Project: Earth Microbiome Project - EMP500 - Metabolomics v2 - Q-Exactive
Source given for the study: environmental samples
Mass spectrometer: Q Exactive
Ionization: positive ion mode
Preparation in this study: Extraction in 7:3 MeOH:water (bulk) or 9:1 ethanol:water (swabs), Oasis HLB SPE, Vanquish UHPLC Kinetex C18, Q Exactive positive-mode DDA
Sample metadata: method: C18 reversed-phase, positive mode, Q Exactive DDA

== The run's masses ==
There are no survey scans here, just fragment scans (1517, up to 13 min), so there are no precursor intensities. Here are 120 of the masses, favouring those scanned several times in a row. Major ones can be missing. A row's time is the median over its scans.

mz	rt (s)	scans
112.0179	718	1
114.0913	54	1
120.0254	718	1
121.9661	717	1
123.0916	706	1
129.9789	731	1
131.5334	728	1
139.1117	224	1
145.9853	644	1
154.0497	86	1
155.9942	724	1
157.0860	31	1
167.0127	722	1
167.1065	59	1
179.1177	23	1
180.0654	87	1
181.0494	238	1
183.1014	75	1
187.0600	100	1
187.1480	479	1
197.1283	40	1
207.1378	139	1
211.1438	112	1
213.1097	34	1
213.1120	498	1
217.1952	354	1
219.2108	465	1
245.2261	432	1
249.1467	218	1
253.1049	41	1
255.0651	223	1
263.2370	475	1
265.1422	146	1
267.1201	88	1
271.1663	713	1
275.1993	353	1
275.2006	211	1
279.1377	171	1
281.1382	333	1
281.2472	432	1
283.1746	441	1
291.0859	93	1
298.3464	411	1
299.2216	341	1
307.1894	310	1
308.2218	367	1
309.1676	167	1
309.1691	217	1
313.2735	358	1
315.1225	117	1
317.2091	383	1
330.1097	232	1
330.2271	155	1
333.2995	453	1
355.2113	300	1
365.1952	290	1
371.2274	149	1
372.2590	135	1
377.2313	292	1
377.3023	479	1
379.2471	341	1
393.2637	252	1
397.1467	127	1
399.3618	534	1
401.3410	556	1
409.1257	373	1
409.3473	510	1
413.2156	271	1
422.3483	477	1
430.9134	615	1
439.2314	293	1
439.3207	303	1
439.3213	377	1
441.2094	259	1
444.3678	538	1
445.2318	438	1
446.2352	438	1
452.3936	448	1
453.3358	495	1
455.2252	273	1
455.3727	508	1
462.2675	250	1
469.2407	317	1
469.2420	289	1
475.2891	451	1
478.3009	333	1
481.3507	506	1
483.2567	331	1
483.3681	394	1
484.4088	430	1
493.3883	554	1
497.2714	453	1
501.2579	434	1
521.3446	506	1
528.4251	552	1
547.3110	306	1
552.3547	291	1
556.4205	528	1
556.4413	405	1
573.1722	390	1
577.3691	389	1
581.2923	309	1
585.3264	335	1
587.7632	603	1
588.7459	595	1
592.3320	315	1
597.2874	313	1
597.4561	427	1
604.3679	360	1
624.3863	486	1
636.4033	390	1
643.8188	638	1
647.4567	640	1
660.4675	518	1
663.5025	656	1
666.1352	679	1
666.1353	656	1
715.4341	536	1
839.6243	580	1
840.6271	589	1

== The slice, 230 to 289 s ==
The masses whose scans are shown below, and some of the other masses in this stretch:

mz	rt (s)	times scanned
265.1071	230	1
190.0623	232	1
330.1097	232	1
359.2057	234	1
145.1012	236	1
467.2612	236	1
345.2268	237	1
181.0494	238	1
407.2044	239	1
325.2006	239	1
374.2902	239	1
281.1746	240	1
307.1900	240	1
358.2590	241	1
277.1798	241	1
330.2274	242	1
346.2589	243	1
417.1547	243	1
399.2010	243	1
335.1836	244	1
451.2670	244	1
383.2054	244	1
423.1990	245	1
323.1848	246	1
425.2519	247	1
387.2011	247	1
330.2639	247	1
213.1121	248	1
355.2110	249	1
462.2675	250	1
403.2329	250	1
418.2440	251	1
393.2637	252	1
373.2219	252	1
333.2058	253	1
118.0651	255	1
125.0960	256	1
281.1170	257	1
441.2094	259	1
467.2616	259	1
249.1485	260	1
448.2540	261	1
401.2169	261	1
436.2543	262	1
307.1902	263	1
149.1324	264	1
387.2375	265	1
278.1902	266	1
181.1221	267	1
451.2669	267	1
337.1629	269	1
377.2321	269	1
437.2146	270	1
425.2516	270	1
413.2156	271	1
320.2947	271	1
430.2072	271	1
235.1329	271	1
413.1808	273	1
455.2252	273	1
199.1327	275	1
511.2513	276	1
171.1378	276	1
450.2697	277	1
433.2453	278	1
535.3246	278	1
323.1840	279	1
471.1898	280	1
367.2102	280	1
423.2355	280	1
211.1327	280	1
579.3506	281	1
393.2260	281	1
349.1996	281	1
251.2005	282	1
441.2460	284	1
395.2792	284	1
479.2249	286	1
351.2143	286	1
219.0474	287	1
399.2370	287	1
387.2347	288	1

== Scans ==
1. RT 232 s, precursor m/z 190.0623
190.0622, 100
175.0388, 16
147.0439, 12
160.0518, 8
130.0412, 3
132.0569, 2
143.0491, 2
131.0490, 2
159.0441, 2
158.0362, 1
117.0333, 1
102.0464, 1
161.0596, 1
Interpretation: Likely calcium adduct ion: CaC5H14N2O3+.

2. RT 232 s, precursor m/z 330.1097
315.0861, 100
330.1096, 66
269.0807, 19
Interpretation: Likely metal adduct ion.

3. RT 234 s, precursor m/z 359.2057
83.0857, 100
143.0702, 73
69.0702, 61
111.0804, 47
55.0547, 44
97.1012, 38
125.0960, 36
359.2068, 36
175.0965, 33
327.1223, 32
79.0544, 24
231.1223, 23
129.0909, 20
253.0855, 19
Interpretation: Tentative composition C18H31O7+.
Ranked candidates for C18H30O7 [M+H]+: 9-[(8-carboxyoctanoyl)oxy]-9-oxononanoic acid, O=C(O)CCCCCCCC(=O)OC(=O)CCCCCCCC(=O)O (16%) | something else (84%)
Annotated peaks: 359.2068: precursor | 231.1223: C11H19O5+ (loss of C7H12O2) | 175.0965: C8H15O4+ (loss of C10H16O3) | 143.0702: C7H11O3+ | 129.0909: C7H13O2+ | 125.0960: C8H13O+ | 111.0804: C7H11O+ | 97.1012: C7H13+ | 83.0857: C6H11+ | 79.0544: C6H7+ | 69.0702: C5H9+ | 55.0547: C4H7+

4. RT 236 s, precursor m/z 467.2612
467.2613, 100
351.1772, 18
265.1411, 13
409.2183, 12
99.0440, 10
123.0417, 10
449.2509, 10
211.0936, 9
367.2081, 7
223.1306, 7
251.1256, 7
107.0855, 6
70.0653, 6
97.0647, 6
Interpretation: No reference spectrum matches. Formula: undetermined. Losses from the precursor: H2O to 449.2509. Small ions: 107.0855 C8H11+, 99.0440 C5H7O2+, 97.0647 C6H9O+, 70.0653 C4H8N+. Possible markers: 70.0653 (proline immonium).

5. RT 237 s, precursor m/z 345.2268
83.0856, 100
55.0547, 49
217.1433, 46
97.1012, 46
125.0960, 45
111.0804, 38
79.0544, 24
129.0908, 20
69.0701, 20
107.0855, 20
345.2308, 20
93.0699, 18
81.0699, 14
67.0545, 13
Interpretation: Tentative composition C18H33O6+.
Annotated peaks: 345.2308: precursor | 217.1433: C11H21O4+ (loss of C7H12O2) | 129.0908: C7H13O2+ | 125.0960: C8H13O+ | 111.0804: C7H11O+ | 107.0855: C8H11+ | 97.1012: C7H13+ | 93.0699: C7H9+ | 83.0856: C6H11+ | 81.0699: C6H9+ | 79.0544: C6H7+ | 69.0701: C5H9+ | 67.0545: C5H7+ | 55.0547: C4H7+

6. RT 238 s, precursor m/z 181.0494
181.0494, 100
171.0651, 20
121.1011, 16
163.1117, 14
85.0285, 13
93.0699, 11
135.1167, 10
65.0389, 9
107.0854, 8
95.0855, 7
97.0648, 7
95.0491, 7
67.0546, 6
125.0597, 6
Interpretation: Ion formula C9H9O4+; adduct and structure open.

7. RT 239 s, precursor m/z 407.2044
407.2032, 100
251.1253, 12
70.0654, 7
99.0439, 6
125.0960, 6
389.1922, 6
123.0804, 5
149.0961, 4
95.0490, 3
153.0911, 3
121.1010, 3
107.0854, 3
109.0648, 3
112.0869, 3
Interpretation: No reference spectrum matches. Tentative formulas, best first: C18H27N6O5+, score 0.09. Small ions: 153.0911 C9H13O2+, 149.0961 C10H13O+, 125.0960 C8H13O+, 123.0804 C8H11O+, 121.1010 C9H13+, 112.0869 C5H10N3+, 109.0648 C7H9O+, 107.0854 C8H11+, 99.0439 C5H7O2+, 95.0490 C6H7O+, 70.0654 C4H8N+. Possible markers: 70.0654 (proline immonium).

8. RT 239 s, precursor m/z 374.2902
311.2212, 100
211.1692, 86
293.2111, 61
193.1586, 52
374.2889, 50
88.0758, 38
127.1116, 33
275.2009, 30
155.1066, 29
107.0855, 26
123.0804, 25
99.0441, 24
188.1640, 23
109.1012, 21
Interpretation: Tentative composition C20H40NO5+. A better scan would help confirm this.
Annotated peaks: 374.2889: precursor | 311.2212: C18H31O4+ | 293.2111: C18H29O3+ | 275.2009: C18H27O2+ | 211.1692: C13H23O2+ (loss of C7H17NO3) | 193.1586: C13H21O+ | 188.1640: C10H22NO2+ (loss of C10H18O3) | 155.1066: C9H15O2+ | 127.1116: C8H15O+ | 123.0804: C8H11O+ | 109.1012: C8H13+ | 107.0855: C8H11+ | 99.0441: C5H7O2+ | 88.0758: C4H10NO+

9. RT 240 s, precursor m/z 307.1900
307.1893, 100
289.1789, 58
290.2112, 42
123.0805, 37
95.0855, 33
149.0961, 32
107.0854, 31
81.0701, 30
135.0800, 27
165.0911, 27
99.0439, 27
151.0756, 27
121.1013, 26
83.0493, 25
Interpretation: Ion formula C18H27O4+; adduct and structure open. A better scan would help confirm this.
Annotated peaks: 307.1893: precursor | 289.1789: C18H25O3+ (loss of H2O) | 165.0911: C10H13O2+ (loss of C8H14O2) | 151.0756: C9H11O2+ (loss of C9H16O2) | 149.0961: C10H13O+ (loss of C8H14O3) | 135.0800: C9H11O+ (loss of C9H16O3) | 123.0805: C8H11O+ (loss of C10H16O3) | 121.1013: C9H13+ (loss of C9H14O4) | 107.0854: C8H11+ | 99.0439: C5H7O2+ | 95.0855: C7H11+ | 83.0493: C5H7O+ | 81.0701: C6H9+

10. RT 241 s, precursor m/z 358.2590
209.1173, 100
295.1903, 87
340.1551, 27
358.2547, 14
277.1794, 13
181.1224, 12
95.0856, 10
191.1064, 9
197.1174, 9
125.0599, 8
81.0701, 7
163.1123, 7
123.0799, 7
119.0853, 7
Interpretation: Tentative composition C19H36NO5+. A better scan would help confirm this.

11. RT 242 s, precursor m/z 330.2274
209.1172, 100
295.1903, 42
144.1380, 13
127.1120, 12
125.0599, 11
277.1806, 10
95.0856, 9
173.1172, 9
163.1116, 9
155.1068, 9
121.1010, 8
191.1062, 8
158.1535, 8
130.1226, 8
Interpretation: C17H32NO5+; most likely C17H28O5 as [M+NH4]+. No structure assigned. Much of the strong signal is not assigned to this ion.

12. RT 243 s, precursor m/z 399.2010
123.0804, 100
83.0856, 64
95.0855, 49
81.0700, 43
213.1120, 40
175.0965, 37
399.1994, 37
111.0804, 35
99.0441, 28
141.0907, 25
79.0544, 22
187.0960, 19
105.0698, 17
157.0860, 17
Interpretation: Tentative composition C20H31O8+.
Annotated peaks: 399.1994: precursor | 213.1120: C11H17O4+ (loss of C9H14O4) | 187.0960: C9H15O4+ | 175.0965: C8H15O4+ | 157.0860: C8H13O3+ | 141.0907: C8H13O2+ | 123.0804: C8H11O+ | 111.0804: C7H11O+ | 105.0698: C8H9+ | 99.0441: C5H7O2+ | 95.0855: C7H11+ | 83.0856: C6H11+ | 81.0700: C6H9+ | 79.0544: C6H7+

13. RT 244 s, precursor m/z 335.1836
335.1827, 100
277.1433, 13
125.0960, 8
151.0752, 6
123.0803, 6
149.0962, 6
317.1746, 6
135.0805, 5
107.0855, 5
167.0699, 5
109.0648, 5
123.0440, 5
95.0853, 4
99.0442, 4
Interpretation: Elutes with scan 11, and together they fit one molecule, C17H28O5, as [M+NH4]+ there and [M+Na]+ here. Going by this scan only: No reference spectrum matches. Formula: undetermined. Small ions: 149.0962 C10H13O+, 135.0805 C9H11O+, 125.0960 C8H13O+, 123.0803 C8H11O+, 123.0440 C7H7O2+, 109.0648 C7H9O+, 107.0855 C8H11+, 99.0442 C5H7O2+, 95.0853 C7H11+.

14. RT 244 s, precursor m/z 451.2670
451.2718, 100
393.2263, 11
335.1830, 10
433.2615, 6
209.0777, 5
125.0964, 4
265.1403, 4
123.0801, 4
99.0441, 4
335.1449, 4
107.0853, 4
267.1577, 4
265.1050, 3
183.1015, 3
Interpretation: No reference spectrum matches. Formula: undetermined. Small ions: 125.0964 C8H13O+, 123.0801 C8H11O+, 107.0853 C8H11+, 99.0441 C5H7O2+.

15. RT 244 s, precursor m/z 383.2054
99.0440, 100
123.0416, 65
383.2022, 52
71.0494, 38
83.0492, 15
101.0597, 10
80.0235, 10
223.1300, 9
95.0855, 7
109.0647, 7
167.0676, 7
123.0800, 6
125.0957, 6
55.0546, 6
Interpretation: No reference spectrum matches. Formula: undetermined. Small ions: 125.0957 C8H13O+, 123.0800 C8H11O+, 109.0647 C7H9O+, 101.0597 C5H9O2+, 99.0440 C5H7O2+, 95.0855 C7H11+, 83.0492 C5H7O+, 71.0494 C4H7O+, 55.0546 C4H7+.

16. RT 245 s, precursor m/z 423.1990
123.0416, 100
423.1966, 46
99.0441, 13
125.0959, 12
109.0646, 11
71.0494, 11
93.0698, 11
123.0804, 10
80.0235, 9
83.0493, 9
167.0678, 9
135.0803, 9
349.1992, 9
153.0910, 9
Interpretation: Tentative composition C20H32NaO8+. Another ion of the same compound would help confirm this.
Annotated peaks: 423.1966: precursor | 349.1992: C18H30NaO5+ (loss of C2H2O3) | 167.0678: C7H12NaO3+ | 153.0910: C9H13O2+ | 135.0803: C9H11O+ | 125.0959: C8H13O+ | 123.0804: C8H11O+ | 123.0416: C5H8NaO2+ | 109.0646: C7H9O+ | 99.0441: C5H7O2+ | 93.0698: C7H9+ | 83.0493: C5H7O+ | 71.0494: C4H7O+

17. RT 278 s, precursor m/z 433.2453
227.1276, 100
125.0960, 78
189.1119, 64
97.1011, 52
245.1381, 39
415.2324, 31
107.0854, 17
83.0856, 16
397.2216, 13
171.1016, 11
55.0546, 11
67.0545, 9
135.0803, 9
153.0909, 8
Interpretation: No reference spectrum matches. Tentative formulas, best first: C22H33N4O5+, score 0.14. Small ions: 171.1016 C9H15O3+, 153.0909 C9H13O2+, 135.0803 C9H11O+, 125.0960 C8H13O+, 107.0854 C8H11+, 97.1011 C7H13+, 83.0856 C6H11+, 67.0545 C5H7+, 55.0546 C4H7+.

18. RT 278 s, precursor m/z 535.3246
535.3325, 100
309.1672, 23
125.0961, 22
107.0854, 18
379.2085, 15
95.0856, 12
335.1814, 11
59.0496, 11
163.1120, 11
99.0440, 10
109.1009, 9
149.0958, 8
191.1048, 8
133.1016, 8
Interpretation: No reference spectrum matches. Formula: undetermined. Small ions: 163.1120 C11H15O+, 149.0958 C10H13O+, 133.1016 C10H13+, 125.0961 C8H13O+, 109.1009 C8H13+, 107.0854 C8H11+, 99.0440 C5H7O2+, 95.0856 C7H11+, 59.0496 C3H7O+.

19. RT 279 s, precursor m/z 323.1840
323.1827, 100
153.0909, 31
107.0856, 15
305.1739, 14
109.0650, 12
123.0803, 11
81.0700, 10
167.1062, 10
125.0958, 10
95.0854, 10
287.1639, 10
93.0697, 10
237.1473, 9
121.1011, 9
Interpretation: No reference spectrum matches. Tentative formulas, best first: C18H27O5+, score 0.83. Under C18H27O5+: fragments: 305.1739 C18H25O4+, 287.1639 C18H23O3+, 167.1062 C10H15O2+, 153.0909 C9H13O2+, 125.0958 C8H13O+, 123.0803 C8H11O+, 121.1011 C9H13+, 109.0650 C7H9O+, 107.0856 C8H11+, 95.0854 C7H11+, 93.0697 C7H9+, 81.0700 C6H9+. Losses from the precursor: H2O to 305.1739, 2 H2O to 287.1639.

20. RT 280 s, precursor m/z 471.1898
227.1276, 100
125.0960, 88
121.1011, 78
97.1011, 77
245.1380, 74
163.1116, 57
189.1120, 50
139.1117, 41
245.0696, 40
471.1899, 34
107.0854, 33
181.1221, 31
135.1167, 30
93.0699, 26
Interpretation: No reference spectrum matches. Formula: undetermined. Small ions: 163.1116 C11H15O+, 139.1117 C9H15O+, 135.1167 C10H15+, 125.0960 C8H13O+, 121.1011 C9H13+, 107.0854 C8H11+, 97.1011 C7H13+, 93.0699 C7H9+.

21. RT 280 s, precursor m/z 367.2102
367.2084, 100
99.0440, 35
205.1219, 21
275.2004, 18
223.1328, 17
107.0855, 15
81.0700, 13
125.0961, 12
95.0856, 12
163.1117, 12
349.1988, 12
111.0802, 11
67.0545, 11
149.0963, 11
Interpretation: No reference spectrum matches. Tentative formulas, best first: C20H31O6+, score 0.72. Under C20H31O6+: assigned product ions: 275.2004 C18H27O2+, 223.1328 C13H19O3+, 205.1219 C13H17O2+, 163.1117 C11H15O+, 149.0963 C10H13O+, 125.0961 C8H13O+, 111.0802 C7H11O+, 107.0855 C8H11+, 99.0440 C5H7O2+, 95.0856 C7H11+, 81.0700 C6H9+, 67.0545 C5H7+. Losses from the precursor: H2O to 349.1988.

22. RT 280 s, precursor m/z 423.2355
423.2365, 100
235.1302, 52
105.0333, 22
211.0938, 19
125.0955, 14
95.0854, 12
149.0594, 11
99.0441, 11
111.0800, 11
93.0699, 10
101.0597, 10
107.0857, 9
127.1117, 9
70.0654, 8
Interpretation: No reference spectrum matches. Formula: undetermined. Small ions: 127.1117 C8H15O+, 125.0955 C8H13O+, 111.0800 C7H11O+, 107.0857 C8H11+, 101.0597 C5H9O2+, 99.0441 C5H7O2+, 95.0854 C7H11+, 93.0699 C7H9+, 70.0654 C4H8N+. Possible markers: 70.0654 (proline immonium).

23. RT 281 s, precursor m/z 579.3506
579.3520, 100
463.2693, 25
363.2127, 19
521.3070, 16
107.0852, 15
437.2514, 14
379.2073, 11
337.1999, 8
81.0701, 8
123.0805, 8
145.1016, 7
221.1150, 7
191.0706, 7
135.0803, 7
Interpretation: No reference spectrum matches. Formula: undetermined. Small ions: 145.1016 C11H13+, 135.0803 C9H11O+, 123.0805 C8H11O+, 107.0852 C8H11+, 81.0701 C6H9+.

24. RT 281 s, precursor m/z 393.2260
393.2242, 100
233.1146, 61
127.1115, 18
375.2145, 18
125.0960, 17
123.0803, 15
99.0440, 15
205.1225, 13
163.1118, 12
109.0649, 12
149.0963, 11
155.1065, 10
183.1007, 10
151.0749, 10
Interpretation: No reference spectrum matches. Formula: undetermined. Losses from the precursor: H2O to 375.2145. Small ions: 163.1118 C11H15O+, 155.1065 C9H15O2+, 149.0963 C10H13O+, 127.1115 C8H15O+, 125.0960 C8H13O+, 123.0803 C8H11O+, 109.0649 C7H9O+, 99.0440 C5H7O2+.

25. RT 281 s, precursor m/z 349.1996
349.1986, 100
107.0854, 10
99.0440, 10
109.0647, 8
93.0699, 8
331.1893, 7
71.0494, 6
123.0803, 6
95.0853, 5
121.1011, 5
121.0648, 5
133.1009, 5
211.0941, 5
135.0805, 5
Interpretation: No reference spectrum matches. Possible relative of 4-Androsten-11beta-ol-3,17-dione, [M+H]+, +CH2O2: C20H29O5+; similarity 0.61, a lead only. Tentative formulas, best first: C20H29O5+, score 0.84. Under C20H29O5+: fragments: 331.1893 C20H27O4+, 135.0805 C9H11O+, 133.1009 C10H13+, 123.0803 C8H11O+, 121.1011 C9H13+, 121.0648 C8H9O+, 109.0647 C7H9O+, 107.0854 C8H11+, 99.0440 C5H7O2+, 95.0853 C7H11+, 93.0699 C7H9+, 71.0494 C4H7O+. Losses from the precursor: H2O to 331.1893.

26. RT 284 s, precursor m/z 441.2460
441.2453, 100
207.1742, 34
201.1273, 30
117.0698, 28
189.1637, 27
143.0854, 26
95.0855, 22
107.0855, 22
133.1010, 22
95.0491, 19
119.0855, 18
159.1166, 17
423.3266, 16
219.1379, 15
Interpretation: Tentative composition C21H38NaO8+. Another ion of the same compound would help confirm this.
Annotated peaks: 441.2453: precursor | 219.1379: C14H19O2+ | 207.1742: C14H23O+ | 201.1273: C14H17O+ | 189.1637: C14H21+ | 159.1166: C12H15+ | 143.0854: C11H11+ | 133.1010: C10H13+ | 119.0855: C9H11+ | 117.0698: C9H9+ | 107.0855: C8H11+ | 95.0855: C7H11+ | 95.0491: C6H7O+

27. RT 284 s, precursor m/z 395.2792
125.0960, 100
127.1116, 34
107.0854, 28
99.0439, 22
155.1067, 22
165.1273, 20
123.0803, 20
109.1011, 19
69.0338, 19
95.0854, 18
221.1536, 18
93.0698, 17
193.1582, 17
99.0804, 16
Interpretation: Ion formula C23H39O5+; adduct and structure open. A better scan would help confirm this.
Annotated peaks: 221.1536: C14H21O2+ (loss of C9H18O3) | 193.1582: C13H21O+ | 165.1273: C11H17O+ | 155.1067: C9H15O2+ | 127.1116: C8H15O+ | 125.0960: C8H13O+ | 123.0803: C8H11O+ | 109.1011: C8H13+ | 107.0854: C8H11+ | 99.0804: C6H11O+ | 99.0439: C5H7O2+ | 95.0854: C7H11+ | 93.0698: C7H9+ | 69.0338: C4H5O+

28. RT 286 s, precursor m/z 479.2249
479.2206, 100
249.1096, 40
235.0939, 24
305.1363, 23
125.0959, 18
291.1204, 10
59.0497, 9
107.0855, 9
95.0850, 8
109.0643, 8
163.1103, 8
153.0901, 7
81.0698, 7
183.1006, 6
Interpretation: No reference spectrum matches. Formula: undetermined. Small ions: 125.0959 C8H13O+, 109.0643 C7H9O+, 107.0855 C8H11+, 95.0850 C7H11+, 81.0698 C6H9+.

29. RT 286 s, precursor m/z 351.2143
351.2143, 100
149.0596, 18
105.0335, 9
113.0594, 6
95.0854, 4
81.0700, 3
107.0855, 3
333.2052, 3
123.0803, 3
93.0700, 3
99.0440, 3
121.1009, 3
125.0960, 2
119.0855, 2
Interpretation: C18H32NaO5+; most likely C18H32O5 as [M+Na]+. No structure assigned. Another ion of the same compound would help confirm this.
Annotated peaks: 351.2143: precursor | 149.0596: C9H9O2+ | 125.0960: C8H13O+ | 123.0803: C8H11O+ | 121.1009: C9H13+ | 119.0855: C9H11+ | 113.0594: C6H9O2+ | 107.0855: C8H11+ | 105.0335: C7H5O+ | 99.0440: C5H7O2+ | 95.0854: C7H11+ | 93.0700: C7H9+ | 81.0700: C6H9+

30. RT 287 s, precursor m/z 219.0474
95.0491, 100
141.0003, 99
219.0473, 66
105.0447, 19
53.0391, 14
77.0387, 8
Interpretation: Likely Diphenylsulfone, O=S(=O)(c1ccccc1)c1ccccc1 (C12H10O2S, [M+H]+). Likely class: Benzene and substituted derivatives.
Ranked candidates for C12H10O2S [M+H]+: Diphenylsulfone, O=S(=O)(c1ccccc1)c1ccccc1 (90%) | something else (10%)
Annotated peaks: 219.0473: precursor | 141.0003: C6H5O2S+ (*S(=O)(=O)c1ccccc1) | 95.0491: C6H7O+ (loss of C6H4OS) | 77.0387: C6H5+ phenyl | 53.0391: C4H5+ (loss of C8H6O2S)

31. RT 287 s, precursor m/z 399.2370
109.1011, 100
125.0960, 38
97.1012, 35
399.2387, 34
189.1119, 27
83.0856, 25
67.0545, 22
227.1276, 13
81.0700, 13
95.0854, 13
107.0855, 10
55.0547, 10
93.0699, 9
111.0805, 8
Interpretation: C21H35O7+; most likely C21H34O7 as [M+H]+. No structure assigned.
Annotated peaks: 399.2387: precursor | 227.1276: C12H19O4+ (loss of C9H16O3) | 189.1119: C9H17O4+ | 125.0960: C8H13O+ | 111.0805: C7H11O+ | 109.1011: C8H13+ | 107.0855: C8H11+ | 97.1012: C7H13+ | 95.0854: C7H11+ | 93.0699: C7H9+ | 83.0856: C6H11+ | 81.0700: C6H9+ | 67.0545: C5H7+ | 55.0547: C4H7+

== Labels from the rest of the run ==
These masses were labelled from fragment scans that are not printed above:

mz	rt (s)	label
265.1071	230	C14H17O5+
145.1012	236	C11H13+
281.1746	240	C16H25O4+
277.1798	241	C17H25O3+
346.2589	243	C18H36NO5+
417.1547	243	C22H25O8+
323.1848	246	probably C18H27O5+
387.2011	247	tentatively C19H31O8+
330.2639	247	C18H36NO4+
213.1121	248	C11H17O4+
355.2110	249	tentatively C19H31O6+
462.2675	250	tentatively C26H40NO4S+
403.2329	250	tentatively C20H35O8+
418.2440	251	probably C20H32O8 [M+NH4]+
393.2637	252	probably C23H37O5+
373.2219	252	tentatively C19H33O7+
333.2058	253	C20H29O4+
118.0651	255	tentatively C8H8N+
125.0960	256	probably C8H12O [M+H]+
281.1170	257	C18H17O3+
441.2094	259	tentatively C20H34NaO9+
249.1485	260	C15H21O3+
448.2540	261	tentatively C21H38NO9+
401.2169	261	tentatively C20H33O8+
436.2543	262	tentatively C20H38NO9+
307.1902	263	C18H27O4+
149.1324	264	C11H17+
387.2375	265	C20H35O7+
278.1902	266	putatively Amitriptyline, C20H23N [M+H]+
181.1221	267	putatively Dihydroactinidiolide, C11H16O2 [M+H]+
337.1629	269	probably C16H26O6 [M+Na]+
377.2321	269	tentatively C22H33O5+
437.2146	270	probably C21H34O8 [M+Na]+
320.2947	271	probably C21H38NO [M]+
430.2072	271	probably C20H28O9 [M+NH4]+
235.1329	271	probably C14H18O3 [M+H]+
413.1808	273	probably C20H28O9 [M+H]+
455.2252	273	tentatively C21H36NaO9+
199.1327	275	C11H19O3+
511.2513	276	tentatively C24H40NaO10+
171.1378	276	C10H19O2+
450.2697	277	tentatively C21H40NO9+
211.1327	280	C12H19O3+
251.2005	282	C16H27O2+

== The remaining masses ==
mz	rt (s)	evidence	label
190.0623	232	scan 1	probably a calcium adduct ion
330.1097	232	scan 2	probably a metal adduct ion
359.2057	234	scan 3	tentatively C18H31O7+
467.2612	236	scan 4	not assigned
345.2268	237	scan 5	tentatively C18H33O6+
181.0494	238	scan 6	probably C9H9O4+
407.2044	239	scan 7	not assigned
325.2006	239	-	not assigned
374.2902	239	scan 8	tentatively C20H40NO5+
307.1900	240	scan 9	probably C18H27O4+
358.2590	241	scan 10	tentatively C19H36NO5+
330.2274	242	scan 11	probably C17H28O5 [M+NH4]+ (the spectrum may be mixed)
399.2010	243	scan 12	tentatively C20H31O8+
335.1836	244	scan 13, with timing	probably [M+Na]+ of the molecule that gives 330.2274 (C17H28O5)
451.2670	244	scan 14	not assigned
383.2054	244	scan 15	not assigned
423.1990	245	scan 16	tentatively C20H32NaO8+
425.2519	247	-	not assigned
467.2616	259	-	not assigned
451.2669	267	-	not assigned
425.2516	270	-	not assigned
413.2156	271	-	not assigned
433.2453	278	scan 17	not assigned
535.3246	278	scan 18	not assigned
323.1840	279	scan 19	not assigned
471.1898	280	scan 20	not assigned
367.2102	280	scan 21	not assigned
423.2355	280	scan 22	not assigned
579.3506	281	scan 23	not assigned
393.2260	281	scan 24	not assigned
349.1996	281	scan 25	not assigned
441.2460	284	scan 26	tentatively C21H38NaO8+
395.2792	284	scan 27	probably C23H39O5+
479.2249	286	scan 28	not assigned
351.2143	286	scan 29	probably C18H32O5 [M+Na]+
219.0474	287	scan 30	likely Diphenylsulfone, C12H10O2S [M+H]+, usually a lab contaminant
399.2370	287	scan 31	probably C21H34O7 [M+H]+
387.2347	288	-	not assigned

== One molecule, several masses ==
- At 242 s, 2 masses probably come from one molecule, C17H28O5: 330.2274 [M+NH4]+ and 335.1836 [M+Na]+.